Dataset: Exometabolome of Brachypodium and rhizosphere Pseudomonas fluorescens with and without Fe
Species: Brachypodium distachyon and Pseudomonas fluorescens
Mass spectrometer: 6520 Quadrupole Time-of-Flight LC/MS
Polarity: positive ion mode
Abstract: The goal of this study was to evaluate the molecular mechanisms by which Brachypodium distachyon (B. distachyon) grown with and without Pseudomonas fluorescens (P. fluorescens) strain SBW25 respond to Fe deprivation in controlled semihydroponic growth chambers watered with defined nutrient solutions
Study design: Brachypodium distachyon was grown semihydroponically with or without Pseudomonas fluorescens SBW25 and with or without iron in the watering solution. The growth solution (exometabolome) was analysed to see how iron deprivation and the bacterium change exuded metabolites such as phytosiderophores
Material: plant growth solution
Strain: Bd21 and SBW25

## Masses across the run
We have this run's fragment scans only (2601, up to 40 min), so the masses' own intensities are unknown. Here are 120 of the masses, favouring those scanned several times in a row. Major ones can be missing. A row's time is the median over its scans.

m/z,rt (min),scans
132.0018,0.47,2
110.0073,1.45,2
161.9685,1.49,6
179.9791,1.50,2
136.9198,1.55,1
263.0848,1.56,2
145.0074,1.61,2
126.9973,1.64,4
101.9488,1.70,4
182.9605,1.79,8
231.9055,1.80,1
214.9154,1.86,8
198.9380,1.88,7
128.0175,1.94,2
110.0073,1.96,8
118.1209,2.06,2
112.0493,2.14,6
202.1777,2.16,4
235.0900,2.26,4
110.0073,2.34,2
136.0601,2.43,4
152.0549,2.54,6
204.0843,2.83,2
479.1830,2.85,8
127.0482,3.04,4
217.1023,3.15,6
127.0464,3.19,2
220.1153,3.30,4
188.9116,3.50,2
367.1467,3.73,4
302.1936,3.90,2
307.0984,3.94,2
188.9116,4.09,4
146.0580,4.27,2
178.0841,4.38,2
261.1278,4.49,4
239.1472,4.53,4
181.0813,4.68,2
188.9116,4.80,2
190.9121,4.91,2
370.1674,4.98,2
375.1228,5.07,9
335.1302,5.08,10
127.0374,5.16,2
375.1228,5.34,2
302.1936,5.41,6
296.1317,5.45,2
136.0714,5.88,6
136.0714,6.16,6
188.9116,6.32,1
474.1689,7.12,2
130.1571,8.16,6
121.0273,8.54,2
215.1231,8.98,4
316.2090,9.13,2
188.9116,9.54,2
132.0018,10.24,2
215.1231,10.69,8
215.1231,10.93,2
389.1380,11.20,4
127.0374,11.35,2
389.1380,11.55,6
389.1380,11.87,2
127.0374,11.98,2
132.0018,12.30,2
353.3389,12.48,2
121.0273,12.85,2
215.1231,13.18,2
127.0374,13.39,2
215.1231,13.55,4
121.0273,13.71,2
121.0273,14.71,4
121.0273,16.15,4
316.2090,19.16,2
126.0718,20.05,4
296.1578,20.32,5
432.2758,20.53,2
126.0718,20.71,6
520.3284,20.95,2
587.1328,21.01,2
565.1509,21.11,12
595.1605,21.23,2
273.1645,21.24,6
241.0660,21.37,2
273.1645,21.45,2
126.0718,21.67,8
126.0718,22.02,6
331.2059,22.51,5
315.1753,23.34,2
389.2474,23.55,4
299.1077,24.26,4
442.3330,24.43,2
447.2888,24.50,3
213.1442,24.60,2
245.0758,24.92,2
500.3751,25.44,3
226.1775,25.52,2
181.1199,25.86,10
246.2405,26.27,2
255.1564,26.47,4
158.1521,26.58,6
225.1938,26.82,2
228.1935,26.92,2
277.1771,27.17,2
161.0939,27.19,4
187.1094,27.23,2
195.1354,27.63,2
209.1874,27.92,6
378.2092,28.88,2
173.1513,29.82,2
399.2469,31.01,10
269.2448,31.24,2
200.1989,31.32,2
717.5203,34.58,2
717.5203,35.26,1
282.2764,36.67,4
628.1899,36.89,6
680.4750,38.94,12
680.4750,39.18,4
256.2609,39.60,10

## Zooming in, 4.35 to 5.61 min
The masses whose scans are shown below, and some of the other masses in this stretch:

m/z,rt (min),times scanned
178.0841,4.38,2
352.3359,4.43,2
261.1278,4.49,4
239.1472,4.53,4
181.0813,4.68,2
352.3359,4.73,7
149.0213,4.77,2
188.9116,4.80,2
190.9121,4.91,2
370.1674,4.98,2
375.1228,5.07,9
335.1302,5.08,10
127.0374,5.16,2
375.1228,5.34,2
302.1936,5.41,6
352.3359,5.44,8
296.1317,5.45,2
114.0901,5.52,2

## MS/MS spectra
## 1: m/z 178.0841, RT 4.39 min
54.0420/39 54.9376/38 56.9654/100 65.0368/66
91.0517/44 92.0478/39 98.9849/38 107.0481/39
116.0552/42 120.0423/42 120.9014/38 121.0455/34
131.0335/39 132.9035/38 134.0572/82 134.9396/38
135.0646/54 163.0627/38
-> Tentative composition C10H12NO2+. This scan alone may not settle the call. Some main peaks are unassigned, so the spectrum may be mixed.

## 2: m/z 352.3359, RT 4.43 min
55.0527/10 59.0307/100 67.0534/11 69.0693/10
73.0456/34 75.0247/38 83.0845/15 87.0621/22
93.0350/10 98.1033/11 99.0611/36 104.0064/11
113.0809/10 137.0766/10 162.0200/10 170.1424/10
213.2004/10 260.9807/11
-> Fragments with one fitting formula: 113.0809 C4H9N4+, 83.0845 C6H11+, 69.0693 C5H9+, 67.0534 C5H7+, 55.0527 C4H7+.

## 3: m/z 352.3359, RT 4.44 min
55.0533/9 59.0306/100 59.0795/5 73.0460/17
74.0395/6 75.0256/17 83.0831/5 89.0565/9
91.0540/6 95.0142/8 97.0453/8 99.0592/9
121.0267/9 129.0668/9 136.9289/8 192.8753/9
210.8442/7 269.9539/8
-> Fragments with one fitting formula: 91.0540 C7H7+, 55.0533 C4H7+.

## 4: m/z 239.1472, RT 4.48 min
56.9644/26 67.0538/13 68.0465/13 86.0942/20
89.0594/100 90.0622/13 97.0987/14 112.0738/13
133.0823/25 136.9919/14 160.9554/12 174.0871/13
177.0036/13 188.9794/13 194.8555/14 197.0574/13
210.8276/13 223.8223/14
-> Tentatively pentaethylene glycol, OCCOCCOCCOCCOCCO or a related isomer (C10H22O6, [M+H]+). Some main peaks are unassigned, so the spectrum may be mixed.

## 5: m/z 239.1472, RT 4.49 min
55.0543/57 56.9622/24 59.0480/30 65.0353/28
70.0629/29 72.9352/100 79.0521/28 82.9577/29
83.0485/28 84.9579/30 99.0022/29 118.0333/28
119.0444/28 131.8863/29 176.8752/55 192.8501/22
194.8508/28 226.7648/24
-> Fragments with one fitting formula: 59.0480 C3H7O+, 55.0543 C4H7+.

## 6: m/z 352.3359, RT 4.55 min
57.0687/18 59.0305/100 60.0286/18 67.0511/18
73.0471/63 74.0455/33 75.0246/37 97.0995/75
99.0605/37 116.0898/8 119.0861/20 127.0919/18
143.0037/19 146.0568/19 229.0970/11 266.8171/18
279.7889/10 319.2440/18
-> Fragments with one fitting formula: 97.0995 C7H13+, 57.0687 C4H9+.

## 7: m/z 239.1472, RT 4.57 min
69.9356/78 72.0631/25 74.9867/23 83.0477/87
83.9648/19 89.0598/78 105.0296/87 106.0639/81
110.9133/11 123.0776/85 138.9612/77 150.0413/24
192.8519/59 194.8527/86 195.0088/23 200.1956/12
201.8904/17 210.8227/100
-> Fragments with one fitting formula: 106.0639 C7H8N+, 89.0598 C4H9O2+. Possible markers: 89.0598 (polyethylene glycol unit).

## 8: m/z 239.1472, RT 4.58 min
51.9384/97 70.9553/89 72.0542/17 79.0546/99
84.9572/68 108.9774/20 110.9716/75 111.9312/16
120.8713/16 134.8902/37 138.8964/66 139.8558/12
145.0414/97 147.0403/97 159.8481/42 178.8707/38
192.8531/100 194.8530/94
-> Fragments with one fitting formula: 79.0546 C6H7+, 72.0542 C2H6N3+.

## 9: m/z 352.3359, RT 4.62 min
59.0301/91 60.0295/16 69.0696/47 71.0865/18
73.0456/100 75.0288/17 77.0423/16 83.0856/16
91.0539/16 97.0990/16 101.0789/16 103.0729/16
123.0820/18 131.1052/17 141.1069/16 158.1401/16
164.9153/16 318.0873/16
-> Fragments with one fitting formula: 91.0539 C7H7+, 83.0856 C6H11+, 69.0696 C5H9+. Possible markers: 91.0539 (benzyl or tropylium).

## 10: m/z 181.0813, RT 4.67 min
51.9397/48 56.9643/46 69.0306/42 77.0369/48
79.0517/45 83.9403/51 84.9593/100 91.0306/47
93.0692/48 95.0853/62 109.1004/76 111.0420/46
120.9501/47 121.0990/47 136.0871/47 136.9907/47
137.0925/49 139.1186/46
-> Losses from the precursor: CO2 to 137.0925. Fragments with one fitting formula: 109.1004 C8H13+, 95.0853 C7H11+.

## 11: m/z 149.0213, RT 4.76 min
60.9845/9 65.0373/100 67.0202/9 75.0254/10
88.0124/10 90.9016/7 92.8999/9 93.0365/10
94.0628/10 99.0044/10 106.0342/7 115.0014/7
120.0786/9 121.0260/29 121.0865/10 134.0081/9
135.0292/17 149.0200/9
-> Tentative composition C8H5O3+. Estimated probability 0.66.
Peak assignments: 65.0373 C5H5+ (C3O3 lost)

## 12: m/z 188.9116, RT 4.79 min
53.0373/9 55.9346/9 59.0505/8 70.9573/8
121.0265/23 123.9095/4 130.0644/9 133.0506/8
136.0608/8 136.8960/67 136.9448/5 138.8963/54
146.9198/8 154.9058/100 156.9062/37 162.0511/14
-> Likely inorganic or metal-containing ion. Estimated probability 0.80.

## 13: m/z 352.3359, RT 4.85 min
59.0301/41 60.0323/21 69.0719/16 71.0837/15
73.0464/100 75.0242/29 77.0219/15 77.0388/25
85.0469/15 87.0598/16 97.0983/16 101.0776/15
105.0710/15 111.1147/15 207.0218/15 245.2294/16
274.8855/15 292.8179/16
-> Fragments with one fitting formula: 77.0388 C6H5+, 77.0219 C2H5O3+.

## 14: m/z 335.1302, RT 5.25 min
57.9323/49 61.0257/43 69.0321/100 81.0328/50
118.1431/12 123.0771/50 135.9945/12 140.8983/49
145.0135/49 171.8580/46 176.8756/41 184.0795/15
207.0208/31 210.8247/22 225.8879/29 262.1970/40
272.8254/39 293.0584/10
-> Tentative composition C14H23O9+. This scan alone may not settle the call. Some main peaks are unassigned, so the spectrum may be mixed.

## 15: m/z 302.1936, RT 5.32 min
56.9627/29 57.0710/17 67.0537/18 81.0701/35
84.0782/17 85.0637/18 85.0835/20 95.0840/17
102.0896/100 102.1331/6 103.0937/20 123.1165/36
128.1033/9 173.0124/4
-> Likely formula C15H27NO5 ([M+H]+, ion C15H28NO5+). This scan alone may not settle the call. Estimated probability 0.77.
Peak assignments: 123.1165 C9H15+ | 102.0896 C5H12NO+ | 95.0840 C7H11+ | 85.0637 C5H9O+ | 81.0701 C6H9+ | 67.0537 C5H7+
Structure candidates for C15H27NO5 [M+H]+, most likely first: CC1(C)CC(OC(=O)CCC(=O)O)CC(C)(C)N1CCO, p=0.16 | not listed, p=0.84

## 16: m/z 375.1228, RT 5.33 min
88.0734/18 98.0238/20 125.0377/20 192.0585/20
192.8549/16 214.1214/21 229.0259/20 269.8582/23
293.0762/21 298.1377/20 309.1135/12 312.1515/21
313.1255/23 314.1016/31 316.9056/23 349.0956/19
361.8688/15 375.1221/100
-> Tentative composition C14H24NaO10+. This scan alone may not settle the call.

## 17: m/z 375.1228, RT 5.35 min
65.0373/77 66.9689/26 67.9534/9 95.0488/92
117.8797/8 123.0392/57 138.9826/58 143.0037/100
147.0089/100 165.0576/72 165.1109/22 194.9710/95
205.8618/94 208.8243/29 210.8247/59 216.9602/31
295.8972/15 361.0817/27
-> Tentative composition C14H24NaO10+. This scan alone may not settle the call. Some main peaks are unassigned, so the spectrum may be mixed.

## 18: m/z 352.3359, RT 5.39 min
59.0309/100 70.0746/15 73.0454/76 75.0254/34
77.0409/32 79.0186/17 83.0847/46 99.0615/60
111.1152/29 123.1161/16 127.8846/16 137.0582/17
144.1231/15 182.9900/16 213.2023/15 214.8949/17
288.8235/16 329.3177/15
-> Fragments with one fitting formula: 123.1161 C9H15+, 111.1152 C8H15+, 83.0847 C6H11+.

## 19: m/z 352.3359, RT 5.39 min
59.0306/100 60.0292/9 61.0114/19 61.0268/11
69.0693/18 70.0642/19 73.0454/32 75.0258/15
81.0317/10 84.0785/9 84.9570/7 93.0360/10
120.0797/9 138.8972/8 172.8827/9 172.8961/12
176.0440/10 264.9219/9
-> Fragments with one fitting formula: 120.0797 C8H10N+, 70.0642 C4H8N+, 69.0693 C5H9+. Possible markers: 70.0642 (proline immonium).

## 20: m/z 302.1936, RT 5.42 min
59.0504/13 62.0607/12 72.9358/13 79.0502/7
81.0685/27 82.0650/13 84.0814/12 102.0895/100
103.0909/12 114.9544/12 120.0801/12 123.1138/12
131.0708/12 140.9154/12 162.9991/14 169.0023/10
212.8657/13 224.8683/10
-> Likely formula C15H27NO5 ([M+H]+, ion C15H28NO5+). Estimated probability 0.82.
Peak assignments: 131.0708 C9H9N+• | 120.0801 C8H10N+ | 102.0895 C5H12NO+ | 82.0650 C5H8N+ | 81.0685 C6H9+
Structure candidates for C15H27NO5 [M+H]+, most likely first: CC1(C)CC(OC(=O)CCC(=O)O)CC(C)(C)N1CCO, p=0.09 | CCON1C(C)(C)CC(OC(=O)CCC(=O)O)CC1(C)C, p=0.06 | not listed, p=0.85

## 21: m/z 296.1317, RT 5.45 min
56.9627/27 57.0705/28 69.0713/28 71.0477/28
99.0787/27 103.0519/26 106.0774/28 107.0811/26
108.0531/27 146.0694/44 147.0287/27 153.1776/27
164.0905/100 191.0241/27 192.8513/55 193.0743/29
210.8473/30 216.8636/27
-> Losses from the precursor: C5H8O4 to 164.0905. Fragments with one fitting formula: 146.0694 C8H8N3+.

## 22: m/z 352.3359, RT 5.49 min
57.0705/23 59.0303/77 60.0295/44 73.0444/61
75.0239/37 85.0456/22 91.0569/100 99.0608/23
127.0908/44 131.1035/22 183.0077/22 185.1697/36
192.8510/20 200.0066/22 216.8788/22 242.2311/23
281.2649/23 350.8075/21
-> Not annotated.

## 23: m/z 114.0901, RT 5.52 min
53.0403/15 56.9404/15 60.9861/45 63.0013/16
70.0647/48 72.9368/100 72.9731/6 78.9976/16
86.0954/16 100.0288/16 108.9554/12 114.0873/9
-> Tentative composition C6H12NO+. Some main peaks are unassigned, so the spectrum may be mixed.

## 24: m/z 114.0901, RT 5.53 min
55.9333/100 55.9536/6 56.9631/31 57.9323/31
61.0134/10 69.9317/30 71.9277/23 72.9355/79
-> Likely inorganic or metal-containing ion. Estimated probability 0.80.

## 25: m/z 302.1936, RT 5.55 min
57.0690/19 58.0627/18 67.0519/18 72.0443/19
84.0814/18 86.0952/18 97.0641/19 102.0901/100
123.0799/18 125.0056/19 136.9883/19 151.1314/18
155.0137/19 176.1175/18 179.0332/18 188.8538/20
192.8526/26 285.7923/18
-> Tentative composition C15H28NO5+. This scan alone may not settle the call.

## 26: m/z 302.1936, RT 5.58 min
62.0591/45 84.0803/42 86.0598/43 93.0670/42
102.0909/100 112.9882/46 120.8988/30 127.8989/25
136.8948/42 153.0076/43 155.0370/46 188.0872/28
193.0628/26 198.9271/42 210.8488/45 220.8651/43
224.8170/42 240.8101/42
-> Likely formula C15H27NO5 ([M+H]+, ion C15H28NO5+). Some main peaks are unassigned, so the spectrum may be mixed.

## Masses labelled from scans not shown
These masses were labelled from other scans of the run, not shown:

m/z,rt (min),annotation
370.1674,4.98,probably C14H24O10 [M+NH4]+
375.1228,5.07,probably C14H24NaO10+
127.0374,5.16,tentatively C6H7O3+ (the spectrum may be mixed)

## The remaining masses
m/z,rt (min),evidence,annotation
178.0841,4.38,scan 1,tentatively C10H12NO2+ (the spectrum may be mixed)
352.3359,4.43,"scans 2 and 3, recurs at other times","no label (perhaps background, or a peak's tail)"
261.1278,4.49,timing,"probably [M+Na]+ of the molecule that gives 239.1472 (tentatively pentaethylene glycol or an isomer), usually a lab contaminant"
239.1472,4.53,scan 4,"tentatively pentaethylene glycol or an isomer, C10H22O6 [M+H]+ (the spectrum may be mixed), usually a lab contaminant"
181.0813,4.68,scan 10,no label
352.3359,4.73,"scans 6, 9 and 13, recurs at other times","no label (perhaps background, or a peak's tail)"
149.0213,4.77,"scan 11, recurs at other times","tentatively C8H5O3+ (perhaps background, or a peak's tail)"
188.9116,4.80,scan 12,probably an inorganic or metal-containing ion
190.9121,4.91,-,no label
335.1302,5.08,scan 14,tentatively C14H23O9+ (the spectrum may be mixed)
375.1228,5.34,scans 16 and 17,tentatively C14H24NaO10+
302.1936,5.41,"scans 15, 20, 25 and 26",probably C15H27NO5 [M+H]+
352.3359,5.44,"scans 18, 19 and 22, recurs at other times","no label (perhaps background, or a peak's tail)"
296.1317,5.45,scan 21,no label
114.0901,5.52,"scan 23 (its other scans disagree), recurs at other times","tentatively C6H12NO+ (the spectrum may be mixed) (perhaps background, or a peak's tail)"

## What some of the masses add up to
- At 4.53 min, 2 masses probably come from one molecule, tentatively pentaethylene glycol or an isomer (C10H22O6), usually a lab contaminant: 239.1472 [M+H]+ and 261.1278 [M+Na]+.